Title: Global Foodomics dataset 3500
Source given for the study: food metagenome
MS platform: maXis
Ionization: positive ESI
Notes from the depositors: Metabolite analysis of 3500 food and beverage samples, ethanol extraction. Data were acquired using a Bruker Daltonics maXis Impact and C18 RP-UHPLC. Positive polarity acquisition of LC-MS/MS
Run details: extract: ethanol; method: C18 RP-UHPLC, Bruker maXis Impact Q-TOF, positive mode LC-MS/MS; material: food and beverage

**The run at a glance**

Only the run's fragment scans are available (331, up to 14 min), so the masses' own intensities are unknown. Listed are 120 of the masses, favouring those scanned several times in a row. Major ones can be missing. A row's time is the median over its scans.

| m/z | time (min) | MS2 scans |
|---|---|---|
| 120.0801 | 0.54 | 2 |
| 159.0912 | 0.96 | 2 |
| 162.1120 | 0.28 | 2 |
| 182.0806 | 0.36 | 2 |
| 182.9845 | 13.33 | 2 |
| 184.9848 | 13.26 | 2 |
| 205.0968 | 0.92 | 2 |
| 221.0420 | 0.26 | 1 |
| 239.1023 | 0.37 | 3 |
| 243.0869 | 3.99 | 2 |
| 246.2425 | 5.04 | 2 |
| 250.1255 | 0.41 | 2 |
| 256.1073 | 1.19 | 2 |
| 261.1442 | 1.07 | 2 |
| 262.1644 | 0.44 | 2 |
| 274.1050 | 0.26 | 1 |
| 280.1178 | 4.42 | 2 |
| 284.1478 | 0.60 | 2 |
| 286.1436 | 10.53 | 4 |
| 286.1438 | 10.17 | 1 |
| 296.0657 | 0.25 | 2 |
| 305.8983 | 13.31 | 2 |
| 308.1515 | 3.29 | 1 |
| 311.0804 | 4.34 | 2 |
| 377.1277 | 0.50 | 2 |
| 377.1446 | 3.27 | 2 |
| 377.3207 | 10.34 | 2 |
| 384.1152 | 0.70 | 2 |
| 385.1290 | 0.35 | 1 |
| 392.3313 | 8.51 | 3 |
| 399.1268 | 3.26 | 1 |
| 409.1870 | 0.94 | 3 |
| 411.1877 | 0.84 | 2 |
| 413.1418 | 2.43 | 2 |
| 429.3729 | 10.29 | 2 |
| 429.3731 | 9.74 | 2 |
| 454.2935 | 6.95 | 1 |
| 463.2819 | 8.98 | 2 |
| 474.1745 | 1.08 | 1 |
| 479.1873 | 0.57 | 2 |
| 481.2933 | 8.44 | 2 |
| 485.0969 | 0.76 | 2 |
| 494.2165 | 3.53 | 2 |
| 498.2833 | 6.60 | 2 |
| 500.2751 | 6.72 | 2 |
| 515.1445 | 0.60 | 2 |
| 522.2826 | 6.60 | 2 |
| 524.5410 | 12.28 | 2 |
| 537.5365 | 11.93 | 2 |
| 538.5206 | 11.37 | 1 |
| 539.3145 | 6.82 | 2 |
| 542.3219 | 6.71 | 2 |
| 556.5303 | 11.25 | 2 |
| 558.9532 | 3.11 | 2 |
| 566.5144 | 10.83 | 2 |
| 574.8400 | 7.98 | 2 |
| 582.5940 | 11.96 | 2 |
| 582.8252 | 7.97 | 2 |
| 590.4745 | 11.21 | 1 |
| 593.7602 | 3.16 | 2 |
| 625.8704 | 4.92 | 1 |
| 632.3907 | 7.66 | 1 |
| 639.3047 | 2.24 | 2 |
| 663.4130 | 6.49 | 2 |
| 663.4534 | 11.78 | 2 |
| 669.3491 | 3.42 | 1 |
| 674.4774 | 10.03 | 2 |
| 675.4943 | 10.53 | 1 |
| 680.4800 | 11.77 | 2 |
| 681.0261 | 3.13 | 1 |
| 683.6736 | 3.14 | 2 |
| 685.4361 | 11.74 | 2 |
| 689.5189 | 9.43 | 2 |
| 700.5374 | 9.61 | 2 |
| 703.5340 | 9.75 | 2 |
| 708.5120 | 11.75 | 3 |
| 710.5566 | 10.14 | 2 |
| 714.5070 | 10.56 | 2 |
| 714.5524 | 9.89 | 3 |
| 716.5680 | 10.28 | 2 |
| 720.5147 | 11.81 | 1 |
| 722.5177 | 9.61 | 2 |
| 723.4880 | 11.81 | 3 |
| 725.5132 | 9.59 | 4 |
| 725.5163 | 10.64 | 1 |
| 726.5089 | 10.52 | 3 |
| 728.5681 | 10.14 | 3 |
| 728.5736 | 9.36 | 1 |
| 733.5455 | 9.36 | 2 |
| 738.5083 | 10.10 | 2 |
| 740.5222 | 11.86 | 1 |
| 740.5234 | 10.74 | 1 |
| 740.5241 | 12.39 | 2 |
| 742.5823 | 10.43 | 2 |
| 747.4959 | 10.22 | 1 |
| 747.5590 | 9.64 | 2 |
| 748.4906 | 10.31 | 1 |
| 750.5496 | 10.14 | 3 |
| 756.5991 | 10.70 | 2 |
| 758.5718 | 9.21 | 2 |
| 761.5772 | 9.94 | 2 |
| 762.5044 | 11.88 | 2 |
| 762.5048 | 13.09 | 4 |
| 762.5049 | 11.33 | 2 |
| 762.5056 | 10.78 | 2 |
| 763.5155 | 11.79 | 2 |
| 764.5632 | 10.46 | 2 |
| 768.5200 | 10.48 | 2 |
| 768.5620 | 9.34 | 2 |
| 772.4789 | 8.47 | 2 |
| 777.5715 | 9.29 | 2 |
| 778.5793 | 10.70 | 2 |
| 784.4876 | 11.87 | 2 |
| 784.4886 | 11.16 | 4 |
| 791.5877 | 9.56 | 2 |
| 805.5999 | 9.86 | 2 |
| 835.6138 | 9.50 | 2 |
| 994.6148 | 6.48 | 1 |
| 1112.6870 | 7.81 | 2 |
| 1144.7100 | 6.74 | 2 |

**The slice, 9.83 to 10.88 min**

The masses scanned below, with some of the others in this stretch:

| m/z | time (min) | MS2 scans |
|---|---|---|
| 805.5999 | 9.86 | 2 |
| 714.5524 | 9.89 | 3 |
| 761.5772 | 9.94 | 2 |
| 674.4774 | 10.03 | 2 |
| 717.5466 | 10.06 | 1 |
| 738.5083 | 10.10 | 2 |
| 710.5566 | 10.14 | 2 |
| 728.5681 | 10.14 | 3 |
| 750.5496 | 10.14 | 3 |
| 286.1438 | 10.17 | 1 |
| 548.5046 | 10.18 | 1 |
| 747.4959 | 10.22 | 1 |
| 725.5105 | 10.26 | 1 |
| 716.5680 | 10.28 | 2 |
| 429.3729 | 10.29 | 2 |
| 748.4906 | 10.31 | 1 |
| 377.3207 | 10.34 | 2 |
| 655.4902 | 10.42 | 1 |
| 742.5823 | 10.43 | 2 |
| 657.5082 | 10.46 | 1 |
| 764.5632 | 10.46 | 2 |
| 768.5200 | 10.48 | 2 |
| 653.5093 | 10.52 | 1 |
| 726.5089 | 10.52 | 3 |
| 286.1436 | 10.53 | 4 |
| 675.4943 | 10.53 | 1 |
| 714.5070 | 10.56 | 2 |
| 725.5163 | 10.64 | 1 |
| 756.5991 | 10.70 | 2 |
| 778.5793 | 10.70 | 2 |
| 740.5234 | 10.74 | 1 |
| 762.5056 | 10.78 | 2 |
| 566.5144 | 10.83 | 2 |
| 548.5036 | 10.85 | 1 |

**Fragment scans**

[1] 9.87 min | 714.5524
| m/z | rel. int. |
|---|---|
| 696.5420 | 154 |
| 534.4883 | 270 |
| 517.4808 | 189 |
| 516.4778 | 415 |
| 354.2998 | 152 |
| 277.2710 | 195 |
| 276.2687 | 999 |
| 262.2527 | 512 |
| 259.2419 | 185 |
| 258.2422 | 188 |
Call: Ion C40H76NO9+, likely [M+H]+ of C40H75NO9; structure open. Likely class: Sphingolipids.
Fragment ions:
- 258.2422 = C15H32NO2+
- 259.2419 = C19H31+
- 262.2527 = C18H32N+
- 276.2687 = C19H34N+
- 354.2998 = C21H40NO3+
- 516.4778 = C34H62NO2+
- 534.4883 = C34H64NO3+
- 696.5420 = C40H74NO8+

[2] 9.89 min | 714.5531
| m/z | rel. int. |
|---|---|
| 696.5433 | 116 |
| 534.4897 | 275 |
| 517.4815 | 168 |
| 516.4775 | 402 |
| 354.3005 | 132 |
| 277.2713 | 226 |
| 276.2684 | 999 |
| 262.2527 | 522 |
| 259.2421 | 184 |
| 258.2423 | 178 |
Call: Ion C40H76NO9+, likely [M+H]+ of C40H75NO9; structure open.
Fragment ions:
- 258.2423 = C15H32NO2+
- 259.2421 = C19H31+
- 262.2527 = C18H32N+
- 276.2684 = C19H34N+
- 354.3005 = C21H40NO3+
- 516.4775 = C34H62NO2+
- 534.4897 = C34H64NO3+
- 696.5433 = C40H74NO8+

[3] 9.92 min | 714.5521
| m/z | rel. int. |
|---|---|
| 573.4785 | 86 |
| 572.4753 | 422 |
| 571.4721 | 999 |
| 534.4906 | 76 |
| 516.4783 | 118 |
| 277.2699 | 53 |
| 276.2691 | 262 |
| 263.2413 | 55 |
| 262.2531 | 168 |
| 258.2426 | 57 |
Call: A weak lead: HexCer 34:2;O3, C40H75NO9, [M+H]+.
Fragment ions:
- 258.2426 = C15H32NO2+
- 262.2531 = C18H32N+
- 276.2691 = C19H34N+
- 516.4783 = C34H62NO2+
- 571.4721 = C37H63O4+

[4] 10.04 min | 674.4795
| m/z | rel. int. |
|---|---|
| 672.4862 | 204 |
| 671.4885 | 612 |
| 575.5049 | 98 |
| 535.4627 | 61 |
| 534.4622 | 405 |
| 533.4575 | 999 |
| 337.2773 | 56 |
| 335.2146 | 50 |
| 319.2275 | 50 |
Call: Ion C36H69NO8P+, likely [M+H]+ of C36H68NO8P; structure open. Likely class: Glycerophospholipids.
Fragment ions:
- 533.4575 = C34H61O4+

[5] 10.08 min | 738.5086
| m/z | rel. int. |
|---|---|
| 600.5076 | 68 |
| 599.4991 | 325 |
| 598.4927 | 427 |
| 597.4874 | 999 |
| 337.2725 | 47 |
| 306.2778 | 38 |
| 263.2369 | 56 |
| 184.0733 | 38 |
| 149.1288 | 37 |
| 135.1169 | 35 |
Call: Lipid: PE 36:5 (C41H72NO8P, [M+H]+).
Fragment ions:
- 263.2369 = C18H31O+
- 337.2725 = C21H37O3+
- 597.4874 = C39H65O4+
- 599.4991 = C39H67O4+

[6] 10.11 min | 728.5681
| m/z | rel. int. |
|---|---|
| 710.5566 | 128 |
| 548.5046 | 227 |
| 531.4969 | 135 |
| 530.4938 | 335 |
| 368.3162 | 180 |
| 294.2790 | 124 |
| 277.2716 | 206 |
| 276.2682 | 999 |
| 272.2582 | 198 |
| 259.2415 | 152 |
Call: [M+H]+ of HexCer 35:2;O3, C41H77NO9.
Fragment ions:
- 259.2415 = C19H31+
- 272.2582 = C16H34NO2+
- 276.2682 = C19H34N+
- 294.2790 = C19H36NO+
- 368.3162 = C22H42NO3+
- 530.4938 = C35H64NO2+
- 548.5046 = C35H66NO3+
- 710.5566 = C41H76NO8+

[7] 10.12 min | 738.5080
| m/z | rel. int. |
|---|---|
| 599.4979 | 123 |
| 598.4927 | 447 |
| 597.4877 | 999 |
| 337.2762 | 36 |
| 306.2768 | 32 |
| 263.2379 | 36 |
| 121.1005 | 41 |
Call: Lipid: PE 36:5 (C41H72NO8P, [M+H]+).
Fragment ions:
- 121.1005 = C9H13+
- 597.4877 = C39H65O4+

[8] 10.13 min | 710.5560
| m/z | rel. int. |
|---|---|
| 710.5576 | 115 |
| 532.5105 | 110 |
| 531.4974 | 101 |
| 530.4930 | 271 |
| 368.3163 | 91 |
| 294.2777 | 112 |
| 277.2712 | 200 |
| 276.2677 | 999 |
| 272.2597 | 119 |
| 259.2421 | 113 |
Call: Comes out with scan 6, and together they fit one molecule, C41H77NO9, as [M+H]+ there and [M+H-H2O]+ here. That would make the ion C41H76NO8+.
Fragment ions:
- 259.2421 = C19H31+
- 272.2597 = C16H34NO2+
- 276.2677 = C19H34N+
- 294.2777 = C19H36NO+
- 368.3163 = C22H42NO3+
- 530.4930 = C35H64NO2+
- 532.5105 = C35H66NO2+
- 710.5576 = precursor

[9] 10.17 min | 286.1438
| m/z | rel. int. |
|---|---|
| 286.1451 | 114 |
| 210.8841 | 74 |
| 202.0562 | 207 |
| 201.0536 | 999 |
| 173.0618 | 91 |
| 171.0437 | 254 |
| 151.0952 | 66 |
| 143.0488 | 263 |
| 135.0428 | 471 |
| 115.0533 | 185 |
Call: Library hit: Piperine; C17H19NO3; [M+H]+; O=C(C=CC=Cc1ccc2c(c1)OCO2)N1CCCCC1. Belongs to Alkaloids and derivatives.
Fragment ions:
- 115.0533 = C9H7+
- 135.0428 = C8H7O2+
- 143.0488 = C10H7O+
- 171.0437 = C11H7O2+
- 201.0536 = C12H9O3+
- 286.1451 = precursor

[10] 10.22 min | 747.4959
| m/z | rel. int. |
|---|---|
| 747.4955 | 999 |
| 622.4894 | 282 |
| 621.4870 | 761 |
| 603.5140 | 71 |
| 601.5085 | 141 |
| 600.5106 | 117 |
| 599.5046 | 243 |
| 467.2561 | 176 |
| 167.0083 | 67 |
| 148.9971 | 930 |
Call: Tentatively CCCCCC=CCC=CCCCCCCCC(=O)OCC(COP(=O)(O)OCC)OC(=O)CCCCCCCC=CCC=CCCCCC or a related isomer (C41H73O8P, [M+Na]+). Likely class: Glycerophospholipids.
Fragment ions:
- 148.9971 = C2H7NaO4P+
- 599.5046 = C39H67O4+
- 747.4955 = precursor

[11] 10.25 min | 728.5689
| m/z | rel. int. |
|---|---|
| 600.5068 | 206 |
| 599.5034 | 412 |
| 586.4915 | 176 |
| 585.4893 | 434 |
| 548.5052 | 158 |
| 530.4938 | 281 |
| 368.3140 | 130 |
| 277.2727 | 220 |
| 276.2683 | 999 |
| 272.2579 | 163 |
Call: Likely the lipid HexCer 35:2;O3 (C41H77NO9, [M+H]+).
Fragment ions:
- 272.2579 = C16H34NO2+
- 276.2683 = C19H34N+
- 368.3140 = C22H42NO3+
- 530.4938 = C35H64NO2+
- 548.5052 = C35H66NO3+
- 585.4893 = C38H65O4+
- 599.5034 = C39H67O4+

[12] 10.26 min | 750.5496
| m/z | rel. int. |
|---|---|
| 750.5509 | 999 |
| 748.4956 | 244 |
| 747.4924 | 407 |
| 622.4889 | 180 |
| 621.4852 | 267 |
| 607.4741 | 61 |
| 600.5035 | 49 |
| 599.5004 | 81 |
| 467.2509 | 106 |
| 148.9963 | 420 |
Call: Comes out with scan 6, and together they fit one molecule, C41H77NO9, as [M+H]+ there and [M+Na]+ here. That would make the ion C41H77NNaO9+.

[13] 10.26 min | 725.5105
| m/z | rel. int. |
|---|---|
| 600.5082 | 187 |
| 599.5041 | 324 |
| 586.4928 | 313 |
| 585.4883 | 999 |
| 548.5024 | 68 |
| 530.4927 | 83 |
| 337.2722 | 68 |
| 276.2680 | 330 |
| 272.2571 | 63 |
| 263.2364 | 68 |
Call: Appears at about the same time as scan 10, and the two masses fit one molecule, C41H73O8P, as [M+Na]+ there and [M+H]+ here. That would make the ion C41H74O8P+.
Structure candidates for C41H73O8P [M+H]+, most likely first:
- CCCCCC=CCC=CCCCCCCCC(=O)OCC(COP(=O)(O)OCC)OC(=O)CCCCCCCC=CCC=CCCCCC 15%
- CCCCC=CCC=CCCCCCCCC(=O)OCC(COP(=O)(O)OCC)OC(=O)CCCCCCCC=CCC=CCCCCCC 10%
- CCCCC=CCCCCCCCC(=O)OCC(COP(=O)(O)OCC)OC(=O)CCCCCCCCC=CCC=CCC=CCCCCC 9%
- CCCC=CCC=CCCCCCCCC(=O)OCC(COP(=O)(O)OCC)OC(=O)CCCCCCCCCC=CCC=CCCCCC 6%
- CCC=CCC=CCC=CCCCCCC(=O)OC(COC(=O)CCCCCCCCCC=CCCCCCCCC)COP(=O)(O)OCC 6%
- none of these 54%
Fragment ions:
- 263.2364 = C18H31O+
- 337.2722 = C21H37O3+
- 585.4883 = C38H65O4+
- 599.5041 = C39H67O4+

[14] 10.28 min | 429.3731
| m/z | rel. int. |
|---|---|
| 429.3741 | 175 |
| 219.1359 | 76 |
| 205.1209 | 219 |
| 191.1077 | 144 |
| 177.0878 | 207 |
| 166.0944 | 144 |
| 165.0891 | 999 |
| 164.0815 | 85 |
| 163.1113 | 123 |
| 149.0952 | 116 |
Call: The ion is C29H49O2+.
Structure candidates for C29H48O2 [M+H]+, most likely first:
- Cc1c(C)c2c(c(C)c1O)CCC(C)(C=CCC(C)CCCC(C)CCCC(C)C)O2 26%
- none of these 74%
Fragment ions:
- 149.0952 = C10H13O+
- 163.1113 = C11H15O+
- 165.0891 = C10H13O2+
- 205.1209 = C13H17O2+
- 219.1359 = C14H19O2+
- 429.3741 = precursor

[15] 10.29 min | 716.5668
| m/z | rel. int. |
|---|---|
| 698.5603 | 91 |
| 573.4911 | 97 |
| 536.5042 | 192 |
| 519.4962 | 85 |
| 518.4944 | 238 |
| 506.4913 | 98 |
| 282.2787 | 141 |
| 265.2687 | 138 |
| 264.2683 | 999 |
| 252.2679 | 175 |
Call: Ion C40H78NO9+, likely [M+H]+ of C40H77NO9; structure open. Likely class: Sphingolipids.
Fragment ions:
- 252.2679 = C17H34N+
- 264.2683 = C18H34N+
- 282.2787 = C18H36NO+
- 506.4913 = C33H64NO2+
- 518.4944 = C34H64NO2+
- 536.5042 = C34H66NO3+

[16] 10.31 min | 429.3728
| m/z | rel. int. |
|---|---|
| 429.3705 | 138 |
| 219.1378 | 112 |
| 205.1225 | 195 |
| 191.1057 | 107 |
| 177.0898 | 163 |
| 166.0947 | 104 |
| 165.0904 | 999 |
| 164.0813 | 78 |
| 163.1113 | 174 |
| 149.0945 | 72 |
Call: The ion is C29H49O2+. Likely class: Prenol lipids.
Structure candidates for C29H48O2 [M+H]+, most likely first:
- Cc1c(C)c2c(c(C)c1O)CCC(C)(C=CCC(C)CCCC(C)CCCC(C)C)O2 26%
- none of these 74%
Fragment ions:
- 149.0945 = C10H13O+
- 163.1113 = C11H15O+
- 165.0904 = C10H13O2+
- 177.0898 = C11H13O2+
- 191.1057 = C12H15O2+
- 205.1225 = C13H17O2+
- 219.1378 = C14H19O2+
- 429.3705 = precursor

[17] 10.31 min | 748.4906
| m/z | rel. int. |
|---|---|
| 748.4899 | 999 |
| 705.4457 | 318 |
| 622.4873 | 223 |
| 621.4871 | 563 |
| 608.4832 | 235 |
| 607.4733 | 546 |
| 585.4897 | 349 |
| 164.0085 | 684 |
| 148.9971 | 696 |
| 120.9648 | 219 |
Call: Ion C40H72NNaO8P+, likely [M+Na]+ of C40H72NO8P; structure open. Likely class: Glycerophospholipids.
Fragment ions:
- 148.9971 = C2H7NaO4P+
- 585.4897 = C38H65O4+
- 705.4457 = C38H67NaO8P+
- 748.4899 = precursor

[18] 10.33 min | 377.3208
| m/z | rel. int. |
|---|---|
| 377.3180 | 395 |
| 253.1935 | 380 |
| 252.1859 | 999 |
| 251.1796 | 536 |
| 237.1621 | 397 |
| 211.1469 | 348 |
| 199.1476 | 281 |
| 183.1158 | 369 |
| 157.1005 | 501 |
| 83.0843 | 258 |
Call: Best ion formula, uncertain: C28H41+.
Structure candidates, most likely first:
- CC(C)C(C)C=CC(C)C1CC=C2C3=C(CCC21C)C1(C)CCC(O)CC1=CC3 as [M+H-H2O]+ 8%
- CC(C)C(C)C=CC(C)C1CCC2C3=CC=C4C=CCCC4(C)C3=CCC21C as [M+H]+ 7%
- none of these 85%
Fragment ions:
- 83.0843 = C6H11+
- 157.1005 = C12H13+
- 183.1158 = C14H15+
- 199.1476 = C15H19+
- 211.1469 = C16H19+
- 237.1621 = C18H21+
- 251.1796 = C19H23+
- 253.1935 = C19H25+
- 377.3180 = precursor

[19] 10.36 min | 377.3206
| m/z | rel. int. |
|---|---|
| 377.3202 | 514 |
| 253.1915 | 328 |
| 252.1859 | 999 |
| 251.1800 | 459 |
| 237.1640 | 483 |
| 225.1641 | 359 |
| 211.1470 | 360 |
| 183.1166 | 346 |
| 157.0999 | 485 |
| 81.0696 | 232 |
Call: Best ion formula, uncertain: C28H41+.
Structure candidates, most likely first:
- CC(C)C(C)C=CC(C)C1CC=C2C3=C(CCC21C)C1(C)CCC(O)CC1=CC3 as [M+H-H2O]+ 8%
- CC(C)C(C)C=CC(C)C1CCC2C3=CC=C4C=CCCC4(C)C3=CCC21C as [M+H]+ 7%
- none of these 85%
Fragment ions:
- 81.0696 = C6H9+
- 157.0999 = C12H13+
- 183.1166 = C14H15+
- 211.1470 = C16H19+
- 225.1641 = C17H21+
- 237.1640 = C18H21+
- 251.1800 = C19H23+
- 377.3202 = precursor

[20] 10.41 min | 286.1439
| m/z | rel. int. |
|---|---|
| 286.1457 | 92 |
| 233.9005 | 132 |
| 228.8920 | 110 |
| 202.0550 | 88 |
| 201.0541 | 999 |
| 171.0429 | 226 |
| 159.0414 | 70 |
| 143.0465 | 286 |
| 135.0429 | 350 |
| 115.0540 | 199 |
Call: The ion is C17H20NO3+. Likely class: Benzodioxoles. A better scan would help confirm this.
Fragment ions:
- 115.0540 = C9H7+
- 135.0429 = C8H7O2+
- 171.0429 = C11H7O2+
- 201.0541 = C12H9O3+
- 286.1457 = precursor

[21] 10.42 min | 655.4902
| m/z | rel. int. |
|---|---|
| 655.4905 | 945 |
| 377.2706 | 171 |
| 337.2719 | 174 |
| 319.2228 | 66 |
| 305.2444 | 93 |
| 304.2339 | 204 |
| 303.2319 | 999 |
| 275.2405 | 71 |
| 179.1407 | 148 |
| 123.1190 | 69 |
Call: Best ion formula, uncertain: C39H68NaO6+. A better scan would help confirm this.
Fragment ions:
- 303.2319 = C20H31O2+
- 655.4905 = precursor

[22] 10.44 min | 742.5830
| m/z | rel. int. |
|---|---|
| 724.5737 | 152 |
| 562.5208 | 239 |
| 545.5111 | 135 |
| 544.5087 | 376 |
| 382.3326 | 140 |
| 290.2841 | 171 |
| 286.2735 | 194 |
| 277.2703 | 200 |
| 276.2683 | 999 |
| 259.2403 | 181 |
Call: [M+H]+ of HexCer 36:2;O3, C42H79NO9.
Fragment ions:
- 259.2403 = C19H31+
- 276.2683 = C19H34N+
- 286.2735 = C17H36NO2+
- 290.2841 = C20H36N+
- 382.3326 = C23H44NO3+
- 544.5087 = C36H66NO2+
- 562.5208 = C36H68NO3+
- 724.5737 = C42H78NO8+

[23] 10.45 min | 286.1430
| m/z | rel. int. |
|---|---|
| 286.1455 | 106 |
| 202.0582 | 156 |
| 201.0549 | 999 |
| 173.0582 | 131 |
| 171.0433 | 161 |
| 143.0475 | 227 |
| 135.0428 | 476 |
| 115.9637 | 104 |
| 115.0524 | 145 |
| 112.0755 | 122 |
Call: Piperine, O=C(C=CC=Cc1ccc2c(c1)OCO2)N1CCCCC1; C17H19NO3, [M+H]+. No standard was run. Likely class: Benzodioxoles.
Structure candidates for C17H19NO3 [M+H]+, most likely first:
- Piperine, O=C(C=CC=Cc1ccc2c(c1)OCO2)N1CCCCC1 91%
- none of these 9%
Fragment ions:
- 112.0755 = C6H10NO+
- 115.0524 = C9H7+
- 135.0428 = C8H7O2+
- 143.0475 = C10H7O+
- 171.0433 = C11H7O2+
- 173.0582 = C11H9O2+
- 201.0549 = C12H9O3+
- 286.1455 = precursor

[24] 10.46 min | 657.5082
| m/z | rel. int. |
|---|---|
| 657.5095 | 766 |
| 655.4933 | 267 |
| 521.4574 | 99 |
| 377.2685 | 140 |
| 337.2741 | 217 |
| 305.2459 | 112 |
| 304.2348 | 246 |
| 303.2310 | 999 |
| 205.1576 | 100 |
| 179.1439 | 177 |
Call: Best ion formula, uncertain: C39H70NaO6+. A better scan would help confirm this.
Fragment ions:
- 205.1576 = C14H21O+
- 303.2310 = C20H31O2+
- 337.2741 = C21H37O3+
- 377.2685 = C23H37O4+
- 521.4574 = C33H61O4+
- 657.5095 = precursor

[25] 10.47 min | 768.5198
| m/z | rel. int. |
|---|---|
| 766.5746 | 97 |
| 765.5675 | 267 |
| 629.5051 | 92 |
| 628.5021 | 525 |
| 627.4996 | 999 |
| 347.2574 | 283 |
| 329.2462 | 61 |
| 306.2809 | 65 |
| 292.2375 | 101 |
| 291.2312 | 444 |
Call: Tentatively CCC=CCC=CCC=CCC=CCCCCC(=O)OCC(COP(=O)(O)OCCNC(=O)CCCCC)OC(=O)CCCCCCCCCCCC or a related isomer (C42H74NO9P, [M+H]+). Likely class: Glycerophospholipids.
Fragment ions:
- 291.2312 = C19H31O2+
- 329.2462 = C22H33O2+
- 347.2574 = C22H35O3+
- 627.4996 = C40H67O5+
- 628.5021 = C36H71NO5P+

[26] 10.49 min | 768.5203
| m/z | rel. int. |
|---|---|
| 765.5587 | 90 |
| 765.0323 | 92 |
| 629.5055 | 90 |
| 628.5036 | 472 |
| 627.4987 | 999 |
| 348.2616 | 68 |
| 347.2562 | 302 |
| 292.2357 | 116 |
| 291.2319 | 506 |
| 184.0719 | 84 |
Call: Best ion formula, uncertain: C42H75NO9P+. Likely class: Glycerophospholipids.
Fragment ions:
- 184.0719 = C5H15NO4P+
- 291.2319 = C19H31O2+
- 347.2562 = C22H35O3+
- 627.4987 = C40H67O5+

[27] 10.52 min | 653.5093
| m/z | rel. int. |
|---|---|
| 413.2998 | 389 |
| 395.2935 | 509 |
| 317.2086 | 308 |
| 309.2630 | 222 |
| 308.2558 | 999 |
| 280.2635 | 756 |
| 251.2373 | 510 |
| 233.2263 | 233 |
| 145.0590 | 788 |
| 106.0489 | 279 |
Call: Ion C37H69N2O7+, likely [M+H]+ of C37H68N2O7; structure open. Likely class: Carboxylic acids and derivatives.
Fragment ions:
- 106.0489 = C3H8NO3+
- 145.0590 = C5H9N2O3+
- 233.2263 = C17H29+
- 251.2373 = C17H31O+
- 280.2635 = C18H34NO+
- 308.2558 = C19H34NO2+
- 317.2086 = C20H29O3+
- 413.2998 = C22H41N2O5+

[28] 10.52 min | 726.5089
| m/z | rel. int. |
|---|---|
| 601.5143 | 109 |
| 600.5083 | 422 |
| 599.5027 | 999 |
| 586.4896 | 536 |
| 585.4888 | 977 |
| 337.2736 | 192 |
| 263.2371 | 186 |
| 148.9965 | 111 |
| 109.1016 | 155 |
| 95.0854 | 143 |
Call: PE 35:4, C40H72NO8P, [M+H]+; phosphatidylethanolamine by its class-specific fragments.
Fragment ions:
- 95.0854 = C7H11+
- 109.1016 = C8H13+
- 263.2371 = C18H31O+
- 337.2736 = C21H37O3+
- 585.4888 = C38H65O4+
- 586.4896 = C34H69NO4P+
- 599.5027 = C39H67O4+

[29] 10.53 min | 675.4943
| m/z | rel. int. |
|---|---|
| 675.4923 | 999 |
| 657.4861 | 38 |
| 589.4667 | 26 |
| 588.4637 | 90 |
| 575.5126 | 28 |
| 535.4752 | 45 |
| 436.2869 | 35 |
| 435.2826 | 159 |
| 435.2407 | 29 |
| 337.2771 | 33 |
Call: Comes out with scan 27, and the two masses fit one molecule, C37H68N2O7, as [M+H]+ there and [M+Na]+ here. Tentatively CC(C)CCCCCCCC=CCCC(=O)OC(CCCCCCCCCCCC(C)C)CC(=O)NCC(=O)NC(CO)C(=O)O or a related isomer (C37H68N2O7, [M+Na]+). Likely class: Carboxylic acids and derivatives.
Structure candidates for C37H68N2O7 [M+Na]+, most likely first:
- CC(C)CCCCCCCC=CCCC(=O)OC(CCCCCCCCCCCC(C)C)CC(=O)NCC(=O)NC(CO)C(=O)O 38%
- CCCCCC=CCCCCCCCC(=O)OC(CCCCCCCC)CCCCCCCC(=O)NCC(=O)NC(CO)C(=O)O 13%
- CCCCCC=CCCCCCCCC(=O)OC(CCCCCCC)CCCCCCCCC(=O)NCC(=O)NC(CO)C(=O)O (in silico) 3%
- none of these 46%
Fragment ions:
- 435.2407 = C21H36N2NaO6+
- 535.4752 = C31H64N2NaO3+
- 588.4637 = C36H62NO5+
- 675.4923 = precursor

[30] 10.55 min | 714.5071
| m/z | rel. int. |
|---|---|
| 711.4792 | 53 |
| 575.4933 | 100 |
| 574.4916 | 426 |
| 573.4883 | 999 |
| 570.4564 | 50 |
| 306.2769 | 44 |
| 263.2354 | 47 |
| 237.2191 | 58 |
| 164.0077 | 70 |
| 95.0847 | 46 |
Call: phosphatidylethanolamine; PE 34:3; C39H72NO8P; [M+H]+. Only the total of carbons and double bonds is known.
Fragment ions:
- 95.0847 = C7H11+
- 237.2191 = C16H29O+
- 263.2354 = C18H31O+
- 306.2769 = C20H36NO+
- 570.4564 = C33H65NO4P+
- 573.4883 = C37H65O4+

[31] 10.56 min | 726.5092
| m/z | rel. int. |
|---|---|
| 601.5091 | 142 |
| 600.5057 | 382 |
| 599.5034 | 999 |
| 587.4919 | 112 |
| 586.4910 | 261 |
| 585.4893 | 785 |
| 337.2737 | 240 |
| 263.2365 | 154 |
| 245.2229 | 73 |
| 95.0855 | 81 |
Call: Level 3: PE 35:4 | C40H72NO8P | [M+H]+.
Fragment ions:
- 95.0855 = C7H11+
- 245.2229 = C18H29+
- 263.2365 = C18H31O+
- 337.2737 = C21H37O3+
- 585.4893 = C38H65O4+
- 599.5034 = C39H67O4+

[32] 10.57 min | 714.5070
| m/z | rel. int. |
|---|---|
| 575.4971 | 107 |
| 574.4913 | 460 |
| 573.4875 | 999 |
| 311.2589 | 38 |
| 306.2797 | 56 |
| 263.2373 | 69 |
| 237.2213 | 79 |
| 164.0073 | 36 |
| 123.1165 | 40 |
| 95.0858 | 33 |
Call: [M+H]+ of PE 34:3, C39H72NO8P (rule-based lipid annotation).
Fragment ions:
- 237.2213 = C16H29O+
- 263.2373 = C18H31O+
- 306.2797 = C20H36NO+
- 573.4875 = C37H65O4+

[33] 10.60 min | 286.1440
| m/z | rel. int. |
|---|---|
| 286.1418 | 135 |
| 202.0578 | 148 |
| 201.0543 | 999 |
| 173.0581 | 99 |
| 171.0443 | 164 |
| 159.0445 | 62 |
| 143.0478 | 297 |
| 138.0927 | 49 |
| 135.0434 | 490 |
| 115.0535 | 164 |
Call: C17H19NO3, [M+H]+: Piperine or an isomer (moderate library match). O=C(C=CC=Cc1ccc2c(c1)OCO2)N1CCCCC1.
Fragment ions:
- 115.0535 = C9H7+
- 135.0434 = C8H7O2+
- 143.0478 = C10H7O+
- 159.0445 = C10H7O2+
- 171.0443 = C11H7O2+
- 173.0581 = C11H9O2+
- 201.0543 = C12H9O3+
- 286.1418 = precursor

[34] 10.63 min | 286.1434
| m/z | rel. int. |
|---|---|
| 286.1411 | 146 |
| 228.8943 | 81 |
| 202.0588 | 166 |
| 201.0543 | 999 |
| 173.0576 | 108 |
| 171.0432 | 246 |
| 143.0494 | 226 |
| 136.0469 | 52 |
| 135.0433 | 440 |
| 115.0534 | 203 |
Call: C17H19NO3, [M+H]+: Piperine or an isomer (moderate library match). O=C(C=CC=Cc1ccc2c(c1)OCO2)N1CCCCC1. Class: Alkaloids and derivatives.
Fragment ions:
- 115.0534 = C9H7+
- 135.0433 = C8H7O2+
- 143.0494 = C10H7O+
- 171.0432 = C11H7O2+
- 173.0576 = C11H9O2+
- 201.0543 = C12H9O3+
- 286.1411 = precursor

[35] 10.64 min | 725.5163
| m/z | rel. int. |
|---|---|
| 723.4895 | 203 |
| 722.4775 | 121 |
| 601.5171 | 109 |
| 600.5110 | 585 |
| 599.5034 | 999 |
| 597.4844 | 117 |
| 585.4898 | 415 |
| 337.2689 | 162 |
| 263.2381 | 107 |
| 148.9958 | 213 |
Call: Ion C41H74O8P+, likely [M+H]+ of C41H73O8P; structure open. Likely class: Glycerophospholipids.
Fragment ions:
- 263.2381 = C18H31O+
- 585.4898 = C38H65O4+
- 599.5034 = C39H67O4+

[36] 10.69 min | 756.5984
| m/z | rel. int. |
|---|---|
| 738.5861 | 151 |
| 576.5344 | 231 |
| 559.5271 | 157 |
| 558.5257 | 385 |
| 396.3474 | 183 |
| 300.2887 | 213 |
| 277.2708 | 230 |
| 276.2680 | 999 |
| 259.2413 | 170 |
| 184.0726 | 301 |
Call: Neutral losses: H2O to 738.5861, C6H12O6 to 576.5344.

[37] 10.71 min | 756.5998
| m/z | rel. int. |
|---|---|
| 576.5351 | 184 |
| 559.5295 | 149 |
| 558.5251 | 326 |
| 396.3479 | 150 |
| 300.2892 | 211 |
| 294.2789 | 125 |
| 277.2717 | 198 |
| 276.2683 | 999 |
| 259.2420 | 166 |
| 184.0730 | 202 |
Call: Ion C43H82NO9+, likely [M+H]+ of C43H81NO9; structure open.
Fragment ions:
- 259.2420 = C19H31+
- 276.2683 = C19H34N+
- 294.2789 = C19H36NO+
- 300.2892 = C18H38NO2+
- 396.3479 = C24H46NO3+
- 558.5251 = C37H68NO2+
- 576.5351 = C37H70NO3+

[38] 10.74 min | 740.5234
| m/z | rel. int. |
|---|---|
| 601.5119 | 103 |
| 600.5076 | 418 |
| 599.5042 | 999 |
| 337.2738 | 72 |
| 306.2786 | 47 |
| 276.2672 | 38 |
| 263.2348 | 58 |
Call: Level 3: PE 36:4 | C41H74NO8P | [M+H]+.
Fragment ions:
- 263.2348 = C18H31O+
- 306.2786 = C20H36NO+
- 337.2738 = C21H37O3+
- 599.5042 = C39H67O4+

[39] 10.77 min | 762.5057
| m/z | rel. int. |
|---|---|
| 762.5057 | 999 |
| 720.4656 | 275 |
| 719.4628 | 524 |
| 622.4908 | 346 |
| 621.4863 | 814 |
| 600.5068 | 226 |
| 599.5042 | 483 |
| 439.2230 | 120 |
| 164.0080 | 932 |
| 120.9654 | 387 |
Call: Appears at about the same time as scan 38, and the two masses fit one molecule, C41H74NO8P, as [M+H]+ there and [M+Na]+ here. The ion is then C41H74NNaO8P+.
Fragment ions:
- 164.0080 = C2H8NNaO4P+
- 599.5042 = C39H67O4+
- 719.4628 = C39H69NaO8P+
- 762.5057 = precursor

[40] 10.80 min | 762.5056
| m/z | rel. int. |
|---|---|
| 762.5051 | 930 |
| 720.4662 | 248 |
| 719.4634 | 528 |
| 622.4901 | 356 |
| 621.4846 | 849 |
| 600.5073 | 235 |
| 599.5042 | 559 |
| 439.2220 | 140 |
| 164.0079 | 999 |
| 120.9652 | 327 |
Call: Appears at about the same time as scan 38, and together they fit one molecule, C41H74NO8P, as [M+H]+ there and [M+Na]+ here. The ion is then C41H74NNaO8P+.
Fragment ions:
- 164.0079 = C2H8NNaO4P+
- 599.5042 = C39H67O4+
- 719.4634 = C39H69NaO8P+
- 762.5051 = precursor

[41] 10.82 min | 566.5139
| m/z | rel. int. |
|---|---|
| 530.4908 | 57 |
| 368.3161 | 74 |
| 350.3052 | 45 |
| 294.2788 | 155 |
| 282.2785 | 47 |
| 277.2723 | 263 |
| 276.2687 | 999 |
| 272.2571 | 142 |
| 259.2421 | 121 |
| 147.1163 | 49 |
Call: Likely the lipid Cer 35:2;O3 (C35H67NO4, [M+H]+).
Fragment ions:
- 147.1163 = C11H15+
- 259.2421 = C19H31+
- 272.2571 = C16H34NO2+
- 276.2687 = C19H34N+
- 282.2785 = C18H36NO+
- 294.2788 = C19H36NO+
- 350.3052 = C22H40NO2+
- 368.3161 = C22H42NO3+
- 530.4908 = C35H64NO2+

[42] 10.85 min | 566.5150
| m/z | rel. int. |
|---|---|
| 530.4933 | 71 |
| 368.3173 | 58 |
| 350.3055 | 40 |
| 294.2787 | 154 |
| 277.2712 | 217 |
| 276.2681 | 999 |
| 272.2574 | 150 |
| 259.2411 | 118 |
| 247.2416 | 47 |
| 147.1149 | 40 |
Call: Likely the lipid Cer 35:2;O3 (C35H67NO4, [M+H]+).
Fragment ions:
- 247.2416 = C18H31+
- 259.2411 = C19H31+
- 272.2574 = C16H34NO2+
- 276.2681 = C19H34N+
- 294.2787 = C19H36NO+
- 350.3055 = C22H40NO2+
- 368.3173 = C22H42NO3+
- 530.4933 = C35H64NO2+

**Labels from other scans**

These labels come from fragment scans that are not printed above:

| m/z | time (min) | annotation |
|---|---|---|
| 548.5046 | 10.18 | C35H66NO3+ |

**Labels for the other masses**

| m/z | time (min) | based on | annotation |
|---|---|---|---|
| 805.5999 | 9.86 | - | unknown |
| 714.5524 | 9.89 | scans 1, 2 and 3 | tentatively HexCer 34:2;O3, C40H75NO9 [M+H]+ |
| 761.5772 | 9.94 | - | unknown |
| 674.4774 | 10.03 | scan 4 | probably C36H68NO8P [M+H]+ |
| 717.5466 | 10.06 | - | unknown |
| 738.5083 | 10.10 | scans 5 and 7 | PE 36:5, C41H72NO8P [M+H]+ |
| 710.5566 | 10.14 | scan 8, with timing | probably [M+H-H2O]+ of the molecule that gives 728.5681 (HexCer 35:2;O3) |
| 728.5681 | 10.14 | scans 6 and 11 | HexCer 35:2;O3, C41H77NO9 [M+H]+ |
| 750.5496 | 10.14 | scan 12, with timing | probably [M+Na]+ of the molecule that gives 728.5681 (HexCer 35:2;O3) |
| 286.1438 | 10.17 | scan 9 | putatively Piperine, C17H19NO3 [M+H]+ |
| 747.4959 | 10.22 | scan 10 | tentatively CCCCCC=CCC=CCCCCCCCC(=O)OCC(COP(=O)(O)OCC)OC(=O)CCCCCCCC=CCC=CCCCCC or an isomer, C41H73O8P [M+Na]+ |
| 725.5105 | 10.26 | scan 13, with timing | probably [M+H]+ of the molecule that gives 747.4959 (C41H73O8P) |
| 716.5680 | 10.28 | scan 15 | probably C40H77NO9 [M+H]+ |
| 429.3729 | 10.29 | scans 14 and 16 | C29H49O2+ |
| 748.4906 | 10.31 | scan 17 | probably C40H72NO8P [M+Na]+ |
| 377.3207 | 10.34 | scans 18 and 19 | tentatively C28H41+ |
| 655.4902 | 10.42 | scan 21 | tentatively C39H68NaO6+ |
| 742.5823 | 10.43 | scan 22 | HexCer 36:2;O3, C42H79NO9 [M+H]+ |
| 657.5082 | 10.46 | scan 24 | tentatively C39H70NaO6+ |
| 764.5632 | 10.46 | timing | probably [M+Na]+ of the molecule that gives 742.5823 (HexCer 36:2;O3) |
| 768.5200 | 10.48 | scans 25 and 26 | tentatively CCC=CCC=CCC=CCC=CCCCCC(=O)OCC(COP(=O)(O)OCCNC(=O)CCCCC)OC(=O)CCCCCCCCCCCC or an isomer, C42H74NO9P [M+H]+ |
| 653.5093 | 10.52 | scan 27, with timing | probably [M+H]+ of the molecule that gives 675.4943 (C37H68N2O7) |
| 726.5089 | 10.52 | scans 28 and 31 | PE 35:4, C40H72NO8P [M+H]+ |
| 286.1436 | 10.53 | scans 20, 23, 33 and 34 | Piperine, C17H19NO3 [M+H]+ |
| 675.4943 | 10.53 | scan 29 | tentatively CC(C)CCCCCCCC=CCCC(=O)OC(CCCCCCCCCCCC(C)C)CC(=O)NCC(=O)NC(CO)C(=O)O or an isomer, C37H68N2O7 [M+Na]+ |
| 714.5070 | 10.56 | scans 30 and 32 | PE 34:3, C39H72NO8P [M+H]+ |
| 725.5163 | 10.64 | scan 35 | probably C41H73O8P [M+H]+ |
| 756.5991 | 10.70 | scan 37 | probably C43H81NO9 [M+H]+ |
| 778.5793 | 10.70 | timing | probably [M+Na]+ of the molecule that gives 756.5991 (C43H81NO9) |
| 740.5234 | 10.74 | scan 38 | PE 36:4, C41H74NO8P [M+H]+ |
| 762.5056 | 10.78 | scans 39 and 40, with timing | probably [M+Na]+ of the molecule that gives 740.5234 (PE 36:4) |
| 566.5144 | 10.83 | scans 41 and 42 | likely Cer 35:2;O3, C35H67NO4 [M+H]+ |
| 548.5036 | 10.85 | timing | probably [M+H-H2O]+ of the molecule that gives 566.5144 (likely Cer 35:2;O3) |

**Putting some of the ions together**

- At 10.14 min, 3 masses probably come from one molecule, HexCer 35:2;O3 (C41H77NO9): 728.5681 [M+H]+, 750.5496 [M+Na]+ and 710.5566 [M+H-H2O]+.
- At 10.22 min, 2 masses probably come from one molecule, tentatively CCCCCC=CCC=CCCCCCCCC(=O)OCC(COP(=O)(O)OCC)OC(=O)CCCCCCCC=CCC=CCCCCC or an isomer (C41H73O8P): 747.4959 [M+Na]+ and 725.5105 [M+H]+.
- At 10.43 min, 2 masses probably come from one molecule, HexCer 36:2;O3 (C42H79NO9): 742.5823 [M+H]+ and 764.5632 [M+Na]+.
- At 10.53 min, 2 masses probably come from one molecule, tentatively CC(C)CCCCCCCC=CCCC(=O)OC(CCCCCCCCCCCC(C)C)CC(=O)NCC(=O)NC(CO)C(=O)O or an isomer (C37H68N2O7): 675.4943 [M+Na]+ and 653.5093 [M+H]+.
- At 10.70 min, 2 masses probably come from one molecule, C43H81NO9: 756.5991 [M+H]+ and 778.5793 [M+Na]+.
- At 10.74 min, 2 masses probably come from one molecule, PE 36:4 (C41H74NO8P): 740.5234 [M+H]+ and 762.5056 [M+Na]+.
- At 10.83 min, 2 masses probably come from one molecule, likely Cer 35:2;O3 (C35H67NO4): 566.5144 [M+H]+ and 548.5036 [M+H-H2O]+.